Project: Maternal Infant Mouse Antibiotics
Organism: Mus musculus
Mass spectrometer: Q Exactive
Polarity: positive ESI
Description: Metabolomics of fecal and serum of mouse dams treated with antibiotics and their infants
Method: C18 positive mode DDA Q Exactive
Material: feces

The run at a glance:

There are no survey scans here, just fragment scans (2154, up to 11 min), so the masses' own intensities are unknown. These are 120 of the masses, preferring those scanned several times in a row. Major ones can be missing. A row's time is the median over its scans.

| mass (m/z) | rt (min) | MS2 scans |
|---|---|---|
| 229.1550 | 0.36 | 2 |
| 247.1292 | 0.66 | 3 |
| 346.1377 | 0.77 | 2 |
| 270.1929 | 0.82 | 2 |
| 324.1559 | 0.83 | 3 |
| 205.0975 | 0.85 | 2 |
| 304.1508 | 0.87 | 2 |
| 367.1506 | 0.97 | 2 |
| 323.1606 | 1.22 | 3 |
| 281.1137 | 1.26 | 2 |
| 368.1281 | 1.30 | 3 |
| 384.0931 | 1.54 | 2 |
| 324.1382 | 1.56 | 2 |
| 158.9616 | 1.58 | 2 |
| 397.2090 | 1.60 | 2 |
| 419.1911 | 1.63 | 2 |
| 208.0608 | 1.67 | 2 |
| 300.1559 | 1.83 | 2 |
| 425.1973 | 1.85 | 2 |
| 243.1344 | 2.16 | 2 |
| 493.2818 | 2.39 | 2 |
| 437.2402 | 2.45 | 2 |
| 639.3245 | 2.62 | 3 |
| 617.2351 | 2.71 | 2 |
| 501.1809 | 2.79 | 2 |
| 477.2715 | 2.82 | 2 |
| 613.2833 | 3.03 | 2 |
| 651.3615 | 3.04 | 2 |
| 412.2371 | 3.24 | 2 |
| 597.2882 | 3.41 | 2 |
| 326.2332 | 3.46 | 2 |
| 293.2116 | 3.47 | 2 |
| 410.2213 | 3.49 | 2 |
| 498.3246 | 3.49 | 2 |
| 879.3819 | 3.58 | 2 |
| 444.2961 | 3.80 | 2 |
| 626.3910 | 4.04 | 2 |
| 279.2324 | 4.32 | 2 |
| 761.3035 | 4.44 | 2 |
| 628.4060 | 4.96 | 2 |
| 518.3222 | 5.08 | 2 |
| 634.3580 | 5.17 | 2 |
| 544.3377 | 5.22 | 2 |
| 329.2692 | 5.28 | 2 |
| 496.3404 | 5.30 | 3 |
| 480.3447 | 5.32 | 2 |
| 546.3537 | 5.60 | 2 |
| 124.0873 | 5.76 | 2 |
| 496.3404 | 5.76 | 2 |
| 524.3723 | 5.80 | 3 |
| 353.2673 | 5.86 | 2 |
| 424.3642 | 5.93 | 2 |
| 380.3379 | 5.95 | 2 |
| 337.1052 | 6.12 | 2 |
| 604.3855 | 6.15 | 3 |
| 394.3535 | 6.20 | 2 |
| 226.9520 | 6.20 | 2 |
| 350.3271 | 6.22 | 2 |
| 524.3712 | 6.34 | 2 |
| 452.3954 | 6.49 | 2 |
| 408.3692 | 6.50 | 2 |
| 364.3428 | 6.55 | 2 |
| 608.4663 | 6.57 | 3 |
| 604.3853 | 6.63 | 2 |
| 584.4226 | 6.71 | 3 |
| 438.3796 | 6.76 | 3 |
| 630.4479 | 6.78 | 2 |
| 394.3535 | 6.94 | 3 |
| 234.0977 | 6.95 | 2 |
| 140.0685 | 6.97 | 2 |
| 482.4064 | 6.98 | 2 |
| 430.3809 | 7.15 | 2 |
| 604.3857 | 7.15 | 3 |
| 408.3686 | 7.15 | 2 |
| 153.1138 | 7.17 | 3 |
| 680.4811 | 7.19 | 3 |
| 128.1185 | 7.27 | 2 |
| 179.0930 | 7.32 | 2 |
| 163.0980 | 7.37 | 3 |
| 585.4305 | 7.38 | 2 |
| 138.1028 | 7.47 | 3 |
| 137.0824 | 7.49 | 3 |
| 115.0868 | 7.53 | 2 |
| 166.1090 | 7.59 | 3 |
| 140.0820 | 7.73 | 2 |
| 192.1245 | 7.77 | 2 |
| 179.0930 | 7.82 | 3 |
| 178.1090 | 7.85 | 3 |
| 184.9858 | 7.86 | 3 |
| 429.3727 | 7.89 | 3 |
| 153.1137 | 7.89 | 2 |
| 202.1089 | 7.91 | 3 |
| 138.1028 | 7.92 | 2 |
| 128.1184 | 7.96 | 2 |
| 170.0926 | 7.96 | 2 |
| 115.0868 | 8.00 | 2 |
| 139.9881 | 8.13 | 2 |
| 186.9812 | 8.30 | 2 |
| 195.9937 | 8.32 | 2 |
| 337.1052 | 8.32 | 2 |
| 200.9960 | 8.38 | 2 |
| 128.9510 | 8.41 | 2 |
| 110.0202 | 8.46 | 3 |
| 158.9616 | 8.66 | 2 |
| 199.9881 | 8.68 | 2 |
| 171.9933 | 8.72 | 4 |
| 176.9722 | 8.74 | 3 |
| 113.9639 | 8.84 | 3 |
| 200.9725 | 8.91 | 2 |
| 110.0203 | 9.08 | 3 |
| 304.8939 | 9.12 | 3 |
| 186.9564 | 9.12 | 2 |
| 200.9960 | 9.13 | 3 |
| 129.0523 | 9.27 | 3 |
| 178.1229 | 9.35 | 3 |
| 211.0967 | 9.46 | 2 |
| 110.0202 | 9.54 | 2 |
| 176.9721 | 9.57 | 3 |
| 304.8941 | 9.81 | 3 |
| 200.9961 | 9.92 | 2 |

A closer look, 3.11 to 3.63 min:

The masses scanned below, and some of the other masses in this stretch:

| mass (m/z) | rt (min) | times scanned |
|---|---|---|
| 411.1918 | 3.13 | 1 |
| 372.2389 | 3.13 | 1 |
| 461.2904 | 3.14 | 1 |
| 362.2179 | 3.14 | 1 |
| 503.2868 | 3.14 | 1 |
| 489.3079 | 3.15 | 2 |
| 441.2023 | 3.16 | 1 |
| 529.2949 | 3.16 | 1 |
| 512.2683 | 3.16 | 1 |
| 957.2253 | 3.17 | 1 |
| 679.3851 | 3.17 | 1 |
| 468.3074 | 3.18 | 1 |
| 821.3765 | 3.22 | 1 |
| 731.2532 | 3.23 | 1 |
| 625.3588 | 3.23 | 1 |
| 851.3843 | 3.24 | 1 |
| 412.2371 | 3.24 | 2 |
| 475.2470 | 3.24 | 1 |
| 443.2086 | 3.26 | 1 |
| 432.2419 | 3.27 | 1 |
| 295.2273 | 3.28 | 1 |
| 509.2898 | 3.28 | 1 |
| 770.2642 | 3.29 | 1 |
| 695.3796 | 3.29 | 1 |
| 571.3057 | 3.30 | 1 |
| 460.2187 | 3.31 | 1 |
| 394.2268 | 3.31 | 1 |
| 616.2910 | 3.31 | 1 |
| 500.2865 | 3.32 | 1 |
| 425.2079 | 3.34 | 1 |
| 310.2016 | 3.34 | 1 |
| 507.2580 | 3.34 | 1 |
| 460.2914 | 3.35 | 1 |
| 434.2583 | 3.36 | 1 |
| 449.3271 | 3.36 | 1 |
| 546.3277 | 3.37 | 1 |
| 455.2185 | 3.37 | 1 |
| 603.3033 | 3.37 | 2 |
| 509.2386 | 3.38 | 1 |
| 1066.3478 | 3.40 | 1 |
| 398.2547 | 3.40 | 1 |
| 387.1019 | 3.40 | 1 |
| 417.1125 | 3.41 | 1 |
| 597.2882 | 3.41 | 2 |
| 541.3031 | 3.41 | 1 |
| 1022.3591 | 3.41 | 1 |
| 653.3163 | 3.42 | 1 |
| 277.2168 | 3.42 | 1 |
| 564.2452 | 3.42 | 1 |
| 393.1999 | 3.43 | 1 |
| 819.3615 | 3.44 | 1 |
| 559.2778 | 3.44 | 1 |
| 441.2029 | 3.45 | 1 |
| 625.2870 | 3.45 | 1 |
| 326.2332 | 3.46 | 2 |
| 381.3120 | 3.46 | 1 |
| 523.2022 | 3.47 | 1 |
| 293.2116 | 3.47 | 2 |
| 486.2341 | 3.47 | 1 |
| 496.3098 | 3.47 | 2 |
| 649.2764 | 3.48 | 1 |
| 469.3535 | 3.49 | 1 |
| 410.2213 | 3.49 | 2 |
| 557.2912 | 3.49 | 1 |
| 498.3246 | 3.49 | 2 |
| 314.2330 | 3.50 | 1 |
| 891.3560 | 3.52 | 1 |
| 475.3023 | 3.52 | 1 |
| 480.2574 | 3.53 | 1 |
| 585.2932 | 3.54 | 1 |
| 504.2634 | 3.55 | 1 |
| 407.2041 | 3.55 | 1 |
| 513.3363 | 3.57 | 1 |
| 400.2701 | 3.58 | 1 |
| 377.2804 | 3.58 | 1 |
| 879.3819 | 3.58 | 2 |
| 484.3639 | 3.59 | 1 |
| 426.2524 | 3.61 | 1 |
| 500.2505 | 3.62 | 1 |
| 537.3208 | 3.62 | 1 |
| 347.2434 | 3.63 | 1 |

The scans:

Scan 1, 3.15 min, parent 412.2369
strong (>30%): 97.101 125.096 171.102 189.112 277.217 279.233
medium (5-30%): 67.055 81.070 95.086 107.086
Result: Best ion formula, uncertain: C18H38NO7S+. This scan alone may not settle the call.
Peak formulas, by exact mass: m/z 67.055 C5H7+ | m/z 81.070 C6H9+ | m/z 95.086 C7H11+ | m/z 97.101 C7H13+ | m/z 107.086 C8H11+ | m/z 125.096 C8H13O+ | m/z 171.102 C9H15O3+ | m/z 189.112 C9H17O4+

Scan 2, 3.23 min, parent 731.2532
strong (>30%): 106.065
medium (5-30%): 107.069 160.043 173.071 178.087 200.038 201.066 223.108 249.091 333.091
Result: Composition C33H43N6O9S2+; not identified further.
Peak formulas, by exact mass: m/z 106.065 C7H8N+ | m/z 160.043 C6H10NO2S+ | m/z 173.071 C10H9N2O+ | m/z 178.087 C10H12NO2+ | m/z 200.038 C8H10NO3S+ | m/z 223.108 C11H15N2O3+

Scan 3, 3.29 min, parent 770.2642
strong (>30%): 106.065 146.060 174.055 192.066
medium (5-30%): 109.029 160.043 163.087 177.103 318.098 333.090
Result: By mass alone: 109.029 C6H5O2+, 106.065 C7H8N+. No formula scored well. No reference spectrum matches.

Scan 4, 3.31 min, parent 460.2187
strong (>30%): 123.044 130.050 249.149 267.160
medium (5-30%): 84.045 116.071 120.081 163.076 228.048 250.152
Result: Composition C21H34NO10+; not identified further.
Peak formulas, by exact mass: m/z 123.044 C7H7O2+ | m/z 163.076 C10H11O2+ | m/z 249.149 C15H21O3+ | m/z 267.160 C15H23O4+ (loss of C6H11NO6)

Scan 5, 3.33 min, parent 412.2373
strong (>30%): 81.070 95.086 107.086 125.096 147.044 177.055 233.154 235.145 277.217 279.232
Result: Composition C18H38NO7S+; not identified further. This ion alone may not settle the call.
Peak formulas, by exact mass: m/z 81.070 C6H9+ | m/z 95.086 C7H11+ | m/z 107.086 C8H11+ | m/z 125.096 C8H13O+ | m/z 147.044 C9H7O2+ | m/z 177.055 C10H9O3+ | m/z 233.154 C15H21O2+

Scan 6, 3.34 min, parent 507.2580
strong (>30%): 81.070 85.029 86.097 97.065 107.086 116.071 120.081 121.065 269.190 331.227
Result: Formula C26H33F3N4O3 ([M+H]+), rings plus double bonds: 11. No structure assigned.
Peak formulas, by exact mass: m/z 81.070 C6H9+ | m/z 85.029 C4H5O2+ | m/z 86.097 C5H12N+ | m/z 97.065 C6H9O+ | m/z 107.086 C8H11+ | m/z 116.071 C5H10NO2+ | m/z 120.081 C8H10N+ | m/z 121.065 C8H9O+ | m/z 269.190 C19H25O+ | m/z 331.227 C21H31O3+ (loss of C5H3F3N4)

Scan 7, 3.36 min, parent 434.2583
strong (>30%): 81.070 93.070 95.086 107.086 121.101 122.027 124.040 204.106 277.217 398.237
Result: Ion C21H40NO6S+, likely [M+H]+ of C21H39NO6S; structure open.
Peak formulas, by exact mass: m/z 81.070 C6H9+ | m/z 93.070 C7H9+ | m/z 95.086 C7H11+ | m/z 107.086 C8H11+ | m/z 121.101 C9H13+ | m/z 122.027 C3H8NO2S+ | m/z 124.040 C6H6NO2+ | m/z 204.106 C9H18NO2S+ | m/z 277.217 C18H29O2+ | m/z 398.237 C21H36NO4S+ (loss of 2 H2O)

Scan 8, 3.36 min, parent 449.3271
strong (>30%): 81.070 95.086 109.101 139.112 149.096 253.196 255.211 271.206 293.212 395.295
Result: Composition C27H45O5+; not identified further. Likely class: Steroids and steroid derivatives.
Peak formulas, by exact mass: m/z 81.070 C6H9+ | m/z 95.086 C7H11+ | m/z 109.101 C8H13+ | m/z 139.112 C9H15O+ | m/z 149.096 C10H13O+ | m/z 255.211 C19H27+ (loss of C8H18O5) | m/z 271.206 C19H27O+ (loss of C8H18O4) | m/z 293.212 C18H29O3+ (loss of C9H16O2) | m/z 395.295 C27H39O2+ (loss of 3 H2O)

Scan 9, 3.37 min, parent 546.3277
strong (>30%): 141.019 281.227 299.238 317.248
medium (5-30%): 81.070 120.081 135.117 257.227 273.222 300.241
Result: Composition C27H48NO10+; not identified further.
Peak formulas, by exact mass: m/z 81.070 C6H9+ | m/z 135.117 C10H15+ | m/z 141.019 C6H5O4+ | m/z 257.227 C19H29+ | m/z 273.222 C19H29O+ | m/z 281.227 C21H29+ | m/z 299.238 C21H31O+ | m/z 317.248 C21H33O2+

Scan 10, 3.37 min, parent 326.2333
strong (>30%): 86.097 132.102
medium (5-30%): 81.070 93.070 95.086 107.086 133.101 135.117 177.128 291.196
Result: Composition C18H32NO4+; not identified further. Likely class: Carboxylic acids and derivatives.
Peak formulas, by exact mass: m/z 81.070 C6H9+ | m/z 86.097 C5H12N+ | m/z 93.070 C7H9+ | m/z 95.086 C7H11+ | m/z 107.086 C8H11+ | m/z 132.102 C6H14NO2+ (loss of C12H18O2) | m/z 133.101 C10H13+ (loss of C8H19NO4) | m/z 135.117 C10H15+ (loss of C8H17NO4) | m/z 177.128 C12H17O+ (loss of C6H15NO3) | m/z 291.196 C18H27O3+ (loss of H2O + NH3)

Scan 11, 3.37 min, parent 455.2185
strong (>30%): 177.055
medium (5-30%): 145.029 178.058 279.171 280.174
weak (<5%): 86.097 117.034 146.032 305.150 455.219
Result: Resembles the [M+H]+ spectrum of Diferuloyl putrescine (COc1cc(C=CC(=O)NCCCCNC(=O)C=Cc2ccc(O)c(OC)c2)ccc1O, m/z 441.2020); the precursor differs by +CH2. Ion C25H31N2O6+, neutral C25H30N2O6. Reads as one more CH2 (methylated form or homolog). The scaffold is a hypothesis.
Peak formulas, by exact mass: m/z 117.034 C8H5O+ | m/z 145.029 C9H5O2+ | m/z 177.055 C10H9O3+ | m/z 279.171 C15H23N2O3+ (loss of C10H8O3) | m/z 305.150 C16H21N2O4+ (loss of C9H10O2) | m/z 455.219 C25H31N2O6+ precursor

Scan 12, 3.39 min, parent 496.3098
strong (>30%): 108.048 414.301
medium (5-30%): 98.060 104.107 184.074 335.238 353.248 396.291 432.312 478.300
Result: Composition C27H46NO5S+; not identified further. Likely class: Steroids and steroid derivatives.
Peak formulas, by exact mass: m/z 98.060 C5H8NO+ | m/z 104.107 C5H14NO+ | m/z 108.048 C3H10NOS+ | m/z 335.238 C24H31O+ | m/z 353.248 C24H33O2+ | m/z 396.291 C26H38NO2+ | m/z 414.301 C26H40NO3+ | m/z 432.312 C26H42NO4+ (loss of CH4OS) | m/z 478.300 C27H44NO4S+ (loss of H2O)

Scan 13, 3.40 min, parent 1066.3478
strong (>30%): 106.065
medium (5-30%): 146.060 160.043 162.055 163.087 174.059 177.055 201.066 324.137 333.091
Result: By mass alone: 106.065 C7H8N+. No formula scored well. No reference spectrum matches.

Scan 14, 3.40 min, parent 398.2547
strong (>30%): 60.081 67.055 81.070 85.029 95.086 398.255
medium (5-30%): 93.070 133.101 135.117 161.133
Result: acylcarnitine; CAR 14:3;O2; C21H35NO6; [M+H]+. Only the carbons, unsaturation and extra oxygens of the chain are known.
Peak formulas, by exact mass: m/z 60.081 C3H10N+ | m/z 67.055 C5H7+ | m/z 81.070 C6H9+ | m/z 85.029 C4H5O2+ | m/z 93.070 C7H9+ | m/z 95.086 C7H11+ | m/z 133.101 C10H13+ | m/z 135.117 C10H15+ | m/z 161.133 C12H17+ | m/z 398.255 C21H36NO6+ precursor

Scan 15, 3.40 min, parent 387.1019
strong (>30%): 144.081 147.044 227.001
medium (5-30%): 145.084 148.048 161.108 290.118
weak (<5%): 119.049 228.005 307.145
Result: Ion C19H19N2O5S+, likely [M+H]+ of C19H18N2O5S; structure open.
Peak formulas, by exact mass: m/z 144.081 C10H10N+ | m/z 147.044 C9H7O2+ | m/z 161.108 C10H13N2+ | m/z 227.001 C9H7O5S+ (loss of C10H12N2) | m/z 290.118 C19H16NO2+ (loss of H3NO3S)
Ranked candidates for C19H18N2O5S [M+H]+: 0.22 O=C(C=Cc1ccc(OS(=O)(=O)O)cc1)NCCc1c[nH]c2ccccc12 (in silico) | 0.78 not listed

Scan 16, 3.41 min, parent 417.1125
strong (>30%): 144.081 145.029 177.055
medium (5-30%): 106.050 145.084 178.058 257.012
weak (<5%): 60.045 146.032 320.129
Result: Ion C20H21N2O6S+, likely [M+H]+ of C20H20N2O6S; structure open.
Peak formulas, by exact mass: m/z 106.050 C3H8NO3+ | m/z 144.081 C10H10N+ | m/z 145.029 C9H5O2+ | m/z 177.055 C10H9O3+ | m/z 257.012 C10H9O6S+ (loss of C10H12N2)
Ranked candidates for C20H20N2O6S [M+H]+: 0.22 COc1cc(C=CC(=O)NCCc2c[nH]c3ccccc23)ccc1OS(=O)(=O)O (in silico) | 0.78 not listed

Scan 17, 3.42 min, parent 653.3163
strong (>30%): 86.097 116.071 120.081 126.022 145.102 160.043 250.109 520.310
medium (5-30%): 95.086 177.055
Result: By mass alone: 145.102 C11H13+, 120.081 C8H10N+, 116.071 C5H10NO2+, 95.086 C7H11+, 86.097 C5H12N+. No formula scored well. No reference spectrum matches.

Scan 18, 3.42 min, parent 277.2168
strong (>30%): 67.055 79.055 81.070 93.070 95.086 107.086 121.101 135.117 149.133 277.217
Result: Composition C18H29O2+; not identified further.
Peak formulas, by exact mass: m/z 67.055 C5H7+ | m/z 79.055 C6H7+ (loss of C12H22O2) | m/z 81.070 C6H9+ (loss of C12H20O2) | m/z 93.070 C7H9+ (loss of C11H20O2) | m/z 95.086 C7H11+ (loss of C11H18O2) | m/z 107.086 C8H11+ (loss of C10H18O2) | m/z 121.101 C9H13+ (loss of C9H16O2) | m/z 135.117 C10H15+ (loss of C8H14O2) | m/z 149.133 C11H17+ (loss of C7H12O2) | m/z 277.217 C18H29O2+ precursor

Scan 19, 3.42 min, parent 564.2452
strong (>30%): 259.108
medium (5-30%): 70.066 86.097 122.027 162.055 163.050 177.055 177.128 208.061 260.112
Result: Best ion formula, uncertain: C28H38NO11+. The call may need more than this one scan. Much of the strong signal is not assigned to this ion.

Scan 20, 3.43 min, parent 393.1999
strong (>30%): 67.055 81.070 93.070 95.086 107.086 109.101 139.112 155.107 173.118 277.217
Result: By mass alone: 173.118 C9H17O3+, 155.107 C9H15O2+, 139.112 C9H15O+, 109.101 C8H13+, 107.086 C8H11+, 95.086 C7H11+, 93.070 C7H9+, 81.070 C6H9+, 67.055 C5H7+. No formula scored well. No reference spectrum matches.

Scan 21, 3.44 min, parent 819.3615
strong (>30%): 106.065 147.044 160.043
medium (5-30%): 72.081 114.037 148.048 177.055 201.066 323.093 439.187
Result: By mass alone: 106.065 C7H8N+, 72.081 C4H10N+. No formula scored well. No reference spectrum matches.

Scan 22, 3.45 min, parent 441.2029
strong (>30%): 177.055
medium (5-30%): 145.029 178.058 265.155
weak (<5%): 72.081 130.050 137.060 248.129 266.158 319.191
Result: [M+H]+ of C24H28N2O6. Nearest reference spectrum Diferuloyl putrescine, COc1cc(C=CC(=O)NCCCCNC(=O)C=Cc2ccc(O)c(OC)c2)ccc1O; the fit is partial, so an isomer is as likely. Compound class: Benzenoids > Phenols.
Peak formulas, by exact mass: m/z 145.029 C9H5O2+ | m/z 177.055 C10H9O3+ | m/z 248.129 C14H18NO3+ (loss of C10H11NO3) | m/z 265.155 C14H21N2O3+ (loss of C10H8O3)

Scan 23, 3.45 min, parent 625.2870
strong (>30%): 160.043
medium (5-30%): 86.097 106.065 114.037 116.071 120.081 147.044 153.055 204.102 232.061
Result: Best ion formula, uncertain: C30H42N4NaO9+. This ion alone may not settle the call. Much of the strong signal is not assigned to this ion.

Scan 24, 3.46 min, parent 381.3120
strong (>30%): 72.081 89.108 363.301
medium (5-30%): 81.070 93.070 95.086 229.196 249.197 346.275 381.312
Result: Ion C22H41N2O3+, likely [M+H]+ of C22H40N2O3; structure open.
Peak formulas, by exact mass: m/z 72.081 C4H10N+ | m/z 81.070 C6H9+ | m/z 89.108 C4H13N2+ | m/z 93.070 C7H9+ | m/z 95.086 C7H11+ | m/z 249.197 C15H25N2O+ (loss of C7H16O2) | m/z 346.275 C22H36NO2+ (loss of H2O + NH3) | m/z 363.301 C22H39N2O2+ (loss of H2O) | m/z 381.312 C22H41N2O3+ precursor
Ranked candidates for C22H40N2O3 [M+H]+: 0.11 CCCCCC(O)C=CC1CCC(=O)C1CCCCC(=O)NCCCCN (in silico) | 0.89 not listed

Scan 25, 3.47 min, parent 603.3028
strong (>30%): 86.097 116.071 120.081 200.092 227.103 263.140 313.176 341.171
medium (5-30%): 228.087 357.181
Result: Ion C30H43N4O9+, likely [M+H]+ of C30H42N4O9; structure open.
Peak formulas, by exact mass: m/z 86.097 C5H12N+ | m/z 116.071 C5H10NO2+ | m/z 120.081 C8H10N+ | m/z 200.092 C9H14NO4+ | m/z 227.103 C10H15N2O4+ | m/z 228.087 C10H14NO5+ | m/z 263.140 C14H19N2O3+ | m/z 313.176 C15H25N2O5+ | m/z 341.171 C16H25N2O6+ | m/z 357.181 C20H25N2O4+

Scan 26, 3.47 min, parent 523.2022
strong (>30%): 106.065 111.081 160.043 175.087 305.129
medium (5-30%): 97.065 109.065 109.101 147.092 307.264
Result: By mass alone: 147.092 C9H11N2+, 111.081 C7H11O+, 109.101 C8H13+, 109.065 C7H9O+, 106.065 C7H8N+, 97.065 C6H9O+. Tentative formulas, best first: C35H27N2O3+, score 0.48. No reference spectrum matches.

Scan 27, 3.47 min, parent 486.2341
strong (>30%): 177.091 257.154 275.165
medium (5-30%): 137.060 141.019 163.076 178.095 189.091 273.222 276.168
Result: Ion C23H36NO10+, likely [M+NH4]+ of C23H32O10; structure open.
Peak formulas, by exact mass: m/z 137.060 C8H9O2+ | m/z 141.019 C6H5O4+ | m/z 163.076 C10H11O2+ | m/z 177.091 C11H13O2+ | m/z 189.091 C12H13O2+ | m/z 257.154 C17H21O2+ | m/z 273.222 C19H29O+ | m/z 275.165 C17H23O3+

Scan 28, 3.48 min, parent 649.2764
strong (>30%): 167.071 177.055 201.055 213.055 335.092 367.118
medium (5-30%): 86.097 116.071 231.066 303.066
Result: Ion C35H41N2O10+, likely [M+H]+ of C35H40N2O10; structure open.
Peak formulas, by exact mass: m/z 86.097 C5H12N+ | m/z 116.071 C5H10NO2+ | m/z 167.071 C9H11O3+ | m/z 177.055 C10H9O3+ | m/z 201.055 C12H9O3+ | m/z 213.055 C13H9O3+ | m/z 231.066 C13H11O4+ | m/z 303.066 C19H11O4+ | m/z 335.092 C20H15O5+ | m/z 367.118 C21H19O6+
Ranked candidates for C35H40N2O10 [M+H]+: 0.10 COc1cc(C=CC(=O)NCCCCNC(=O)C=Cc2cc(OC)c3c(c2)C(CO)C(c2cc(OC)c(O)c(OC)c2)O3)ccc1O (in silico) | 0.90 not listed

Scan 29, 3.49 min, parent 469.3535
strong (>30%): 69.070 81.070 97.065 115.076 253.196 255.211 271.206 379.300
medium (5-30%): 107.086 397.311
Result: Ion C27H49O6+, likely [M+H]+ of C27H48O6; structure open. Likely class: Steroids and steroid derivatives.
Peak formulas, by exact mass: m/z 69.070 C5H9+ | m/z 81.070 C6H9+ | m/z 97.065 C6H9O+ | m/z 107.086 C8H11+ | m/z 115.076 C6H11O2+ | m/z 253.196 C19H25+ | m/z 255.211 C19H27+ | m/z 379.300 C27H39O+ | m/z 397.311 C27H41O2+

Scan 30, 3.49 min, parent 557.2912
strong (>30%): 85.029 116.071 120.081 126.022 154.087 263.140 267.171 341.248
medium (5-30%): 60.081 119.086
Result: By mass alone: 154.087 C8H12NO2+, 120.081 C8H10N+, 119.086 C9H11+, 116.071 C5H10NO2+, 85.029 C4H5O2+, 60.081 C3H10N+. No formula scored well. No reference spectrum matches.

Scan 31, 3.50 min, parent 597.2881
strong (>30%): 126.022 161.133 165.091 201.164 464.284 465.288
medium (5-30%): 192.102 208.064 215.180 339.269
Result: [M+NH4]+ of C26H45NO9S2; probably Taurochenodeoxycholic acid 3-sulfate, CC(CCC(=O)NCCS(=O)(=O)O)C1CCC2C3C(O)CC4CC(OS(=O)(=O)O)CCC4(C)C3CCC12C or a near isomer. Likely class: Steroids and steroid derivatives.
Peak formulas, by exact mass: m/z 126.022 C2H8NO3S+ | m/z 161.133 C12H17+ | m/z 165.091 C10H13O2+ | m/z 192.102 C11H14NO2+ | m/z 201.164 C15H21+ | m/z 208.064 C7H14NO4S+ | m/z 215.180 C16H23+ | m/z 339.269 C24H35O+
Ranked candidates for C26H45NO9S2 [M+NH4]+: 0.36 Taurochenodeoxycholic acid 3-sulfate, CC(CCC(=O)NCCS(=O)(=O)O)C1CCC2C3C(O)CC4CC(OS(=O)(=O)O)CCC4(C)C3CCC12C | 0.12 Taurochenodeoxycholic acid 7-sulfate, CC(CCC(=O)NCCS(=O)(=O)O)C1CCC2C3C(OS(=O)(=O)O)CC4CC(O)CCC4(C)C3CCC12C | 0.09 taurodeoxycholic acid 3-sulfate, CC(CCC(=O)NCCS(=O)(=O)O)C1CCC2C3CCC4CC(OS(=O)(=O)O)CCC4(C)C3CC(O)C12C | 0.43 not listed

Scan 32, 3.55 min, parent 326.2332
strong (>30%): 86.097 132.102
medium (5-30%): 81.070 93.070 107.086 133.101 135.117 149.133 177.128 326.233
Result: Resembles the [M+H]+ spectrum of JA-L-Ile (CCC=CCC1C(=O)CCC1CC(=O)NC(C(=O)O)C(C)CC, m/z 324.2169); the precursor differs by +H2. Likely C18H31NO4, observed as [M+H]+. Treat the relationship as a lead only.
Peak formulas, by exact mass: m/z 81.070 C6H9+ | m/z 86.097 C5H12N+ | m/z 93.070 C7H9+ | m/z 107.086 C8H11+ | m/z 132.102 C6H14NO2+ (loss of C12H18O2) | m/z 133.101 C10H13+ (loss of C8H19NO4) | m/z 135.117 C10H15+ (loss of C8H17NO4) | m/z 149.133 C11H17+ (loss of C7H15NO4) | m/z 177.128 C12H17O+ (loss of C6H15NO3) | m/z 326.233 C18H32NO4+ precursor

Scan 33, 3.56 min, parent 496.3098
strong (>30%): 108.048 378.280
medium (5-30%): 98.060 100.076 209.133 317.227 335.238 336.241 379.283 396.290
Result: [M+H]+ of C27H45NO5S; best candidate, uncertain: CC(CCC(=O)NCCS(C)=O)C1CCC2C3C(=O)CC4CC(O)CCC4(C)C3CC(O)C12C. Likely class: Steroids and steroid derivatives.
Peak formulas, by exact mass: m/z 98.060 C5H8NO+ | m/z 100.076 C5H10NO+ | m/z 108.048 C3H10NOS+ | m/z 209.133 C16H17+ | m/z 317.227 C24H29+ | m/z 335.238 C24H31O+ | m/z 378.280 C26H36NO+ | m/z 396.290 C26H38NO2+
Ranked candidates for C27H45NO5S [M+H]+: 0.65 CC(CCC(=O)NCCS(C)=O)C1CCC2C3C(=O)CC4CC(O)CCC4(C)C3CC(O)C12C | 0.35 not listed

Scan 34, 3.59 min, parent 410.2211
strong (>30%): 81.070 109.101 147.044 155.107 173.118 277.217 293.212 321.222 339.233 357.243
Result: Best ion formula, uncertain: C18H36NO7S+. This scan alone may not settle the call.
Peak formulas, by exact mass: m/z 81.070 C6H9+ | m/z 109.101 C8H13+ | m/z 147.044 C9H7O2+ | m/z 155.107 C9H15O2+ | m/z 173.118 C9H17O3+

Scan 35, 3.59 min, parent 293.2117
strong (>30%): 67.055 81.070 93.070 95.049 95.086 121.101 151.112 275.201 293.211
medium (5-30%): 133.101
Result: Composition C18H29O3+; not identified further. Likely class: Fatty Acyls.
Peak formulas, by exact mass: m/z 67.055 C5H7+ | m/z 81.070 C6H9+ | m/z 93.070 C7H9+ | m/z 95.049 C6H7O+ (loss of C12H22O2) | m/z 95.086 C7H11+ (loss of C11H18O3) | m/z 121.101 C9H13+ (loss of C9H16O3) | m/z 133.101 C10H13+ (loss of C8H16O3) | m/z 151.112 C10H15O+ (loss of C8H14O2) | m/z 275.201 C18H27O2+ (loss of H2O) | m/z 293.211 C18H29O3+ precursor

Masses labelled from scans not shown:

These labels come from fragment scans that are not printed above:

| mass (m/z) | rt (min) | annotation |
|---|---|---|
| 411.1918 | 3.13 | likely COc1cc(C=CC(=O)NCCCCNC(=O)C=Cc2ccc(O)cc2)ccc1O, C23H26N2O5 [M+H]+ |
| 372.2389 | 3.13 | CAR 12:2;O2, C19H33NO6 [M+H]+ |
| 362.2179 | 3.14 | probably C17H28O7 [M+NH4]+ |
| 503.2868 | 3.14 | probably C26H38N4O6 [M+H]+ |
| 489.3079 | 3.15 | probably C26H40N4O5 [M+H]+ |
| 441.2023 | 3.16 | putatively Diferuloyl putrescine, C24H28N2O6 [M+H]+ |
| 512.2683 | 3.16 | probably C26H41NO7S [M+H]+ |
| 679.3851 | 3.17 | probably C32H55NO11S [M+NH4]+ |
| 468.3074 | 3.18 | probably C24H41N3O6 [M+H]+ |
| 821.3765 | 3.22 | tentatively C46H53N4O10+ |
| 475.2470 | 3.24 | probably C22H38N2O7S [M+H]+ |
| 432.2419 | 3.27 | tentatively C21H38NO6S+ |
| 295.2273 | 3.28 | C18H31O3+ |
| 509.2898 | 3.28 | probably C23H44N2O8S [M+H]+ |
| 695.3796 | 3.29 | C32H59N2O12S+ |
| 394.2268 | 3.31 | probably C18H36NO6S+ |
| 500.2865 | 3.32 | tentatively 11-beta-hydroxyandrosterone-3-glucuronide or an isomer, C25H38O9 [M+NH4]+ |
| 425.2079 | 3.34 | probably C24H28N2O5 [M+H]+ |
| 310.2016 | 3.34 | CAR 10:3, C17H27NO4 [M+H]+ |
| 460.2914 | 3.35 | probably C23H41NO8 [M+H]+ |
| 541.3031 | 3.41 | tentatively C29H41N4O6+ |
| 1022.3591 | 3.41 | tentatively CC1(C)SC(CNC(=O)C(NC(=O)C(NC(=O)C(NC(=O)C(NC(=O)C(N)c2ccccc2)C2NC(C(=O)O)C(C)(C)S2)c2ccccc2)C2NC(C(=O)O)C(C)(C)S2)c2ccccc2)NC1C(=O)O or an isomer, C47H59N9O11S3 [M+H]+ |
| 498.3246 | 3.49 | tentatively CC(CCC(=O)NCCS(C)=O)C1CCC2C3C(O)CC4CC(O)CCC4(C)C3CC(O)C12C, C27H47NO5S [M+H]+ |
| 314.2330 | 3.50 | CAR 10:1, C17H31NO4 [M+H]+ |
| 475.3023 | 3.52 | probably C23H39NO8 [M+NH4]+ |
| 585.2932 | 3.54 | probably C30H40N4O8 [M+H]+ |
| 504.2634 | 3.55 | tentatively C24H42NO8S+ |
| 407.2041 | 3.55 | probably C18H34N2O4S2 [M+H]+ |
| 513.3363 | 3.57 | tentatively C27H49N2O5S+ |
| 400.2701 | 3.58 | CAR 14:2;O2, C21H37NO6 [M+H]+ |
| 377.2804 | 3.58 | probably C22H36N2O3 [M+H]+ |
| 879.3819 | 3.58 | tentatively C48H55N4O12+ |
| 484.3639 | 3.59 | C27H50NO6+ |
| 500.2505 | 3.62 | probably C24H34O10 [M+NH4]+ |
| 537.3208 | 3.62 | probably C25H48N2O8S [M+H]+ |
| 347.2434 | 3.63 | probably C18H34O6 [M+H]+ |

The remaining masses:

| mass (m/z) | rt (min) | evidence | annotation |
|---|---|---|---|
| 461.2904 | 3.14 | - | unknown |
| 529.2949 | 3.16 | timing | probably [M+NH4]+ of the molecule that gives 512.2683 (C26H41NO7S) |
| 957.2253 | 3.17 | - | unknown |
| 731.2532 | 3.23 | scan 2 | C33H43N6O9S2+ |
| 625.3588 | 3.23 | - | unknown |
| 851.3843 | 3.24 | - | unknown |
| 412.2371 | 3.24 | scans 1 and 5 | tentatively C18H38NO7S+ |
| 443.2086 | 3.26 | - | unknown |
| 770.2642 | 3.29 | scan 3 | unknown |
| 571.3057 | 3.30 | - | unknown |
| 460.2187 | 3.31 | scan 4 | C21H34NO10+ |
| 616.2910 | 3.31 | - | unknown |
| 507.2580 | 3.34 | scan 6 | probably C26H33F3N4O3 [M+H]+ |
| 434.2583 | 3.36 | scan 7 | probably C21H39NO6S [M+H]+ |
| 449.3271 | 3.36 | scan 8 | C27H45O5+ |
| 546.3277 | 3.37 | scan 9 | C27H48NO10+ |
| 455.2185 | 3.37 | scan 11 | probably C25H30N2O6 [M+H]+ |
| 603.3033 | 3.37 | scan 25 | probably C30H42N4O9 [M+H]+ |
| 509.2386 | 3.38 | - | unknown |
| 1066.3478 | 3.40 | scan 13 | unknown |
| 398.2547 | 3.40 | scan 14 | CAR 14:3;O2, C21H35NO6 [M+H]+ |
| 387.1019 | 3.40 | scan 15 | probably C19H18N2O5S [M+H]+ |
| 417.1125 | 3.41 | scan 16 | probably C20H20N2O6S [M+H]+ |
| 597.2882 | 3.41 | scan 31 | likely Taurochenodeoxycholic acid 3-sulfate or an isomer, C26H45NO9S2 [M+NH4]+ |
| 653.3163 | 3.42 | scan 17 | unknown |
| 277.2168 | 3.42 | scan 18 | C18H29O2+ |
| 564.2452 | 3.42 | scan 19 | tentatively C28H38NO11+ (the spectrum may be mixed) |
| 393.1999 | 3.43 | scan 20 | unknown |
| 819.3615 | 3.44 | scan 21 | unknown |
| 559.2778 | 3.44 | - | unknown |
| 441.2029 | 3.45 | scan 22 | tentatively Diferuloyl putrescine or an isomer, C24H28N2O6 [M+H]+ |
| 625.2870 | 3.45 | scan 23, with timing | probably [M+Na]+ of the molecule that gives 603.3033 (C30H42N4O9) |
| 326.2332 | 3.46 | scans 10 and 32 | probably C18H31NO4 [M+H]+ |
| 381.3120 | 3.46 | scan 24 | probably C22H40N2O3 [M+H]+ |
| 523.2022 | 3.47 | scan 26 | unknown |
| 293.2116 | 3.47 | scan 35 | C18H29O3+ |
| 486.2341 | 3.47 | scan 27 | probably C23H32O10 [M+NH4]+ |
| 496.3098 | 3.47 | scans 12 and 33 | tentatively CC(CCC(=O)NCCS(C)=O)C1CCC2C3C(=O)CC4CC(O)CCC4(C)C3CC(O)C12C, C27H45NO5S [M+H]+ |
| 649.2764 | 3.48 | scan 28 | probably C35H40N2O10 [M+H]+ |
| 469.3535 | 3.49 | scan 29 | probably C27H48O6 [M+H]+ |
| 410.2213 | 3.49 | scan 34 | tentatively C18H36NO7S+ |
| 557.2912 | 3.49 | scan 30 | unknown |
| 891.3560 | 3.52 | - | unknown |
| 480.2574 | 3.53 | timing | probably [M+Na]+ of the molecule that gives 475.3023 (C23H39NO8) |
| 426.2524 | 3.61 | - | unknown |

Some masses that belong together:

- At 3.16 min, 2 masses probably come from one molecule, C26H41NO7S: 512.2683 [M+H]+ and 529.2949 [M+NH4]+.
- At 3.37 min, 2 masses probably come from one molecule, C30H42N4O9: 603.3033 [M+H]+ and 625.2870 [M+Na]+.
- At 3.52 min, 2 masses probably come from one molecule, C23H39NO8: 475.3023 [M+NH4]+ and 480.2574 [M+Na]+.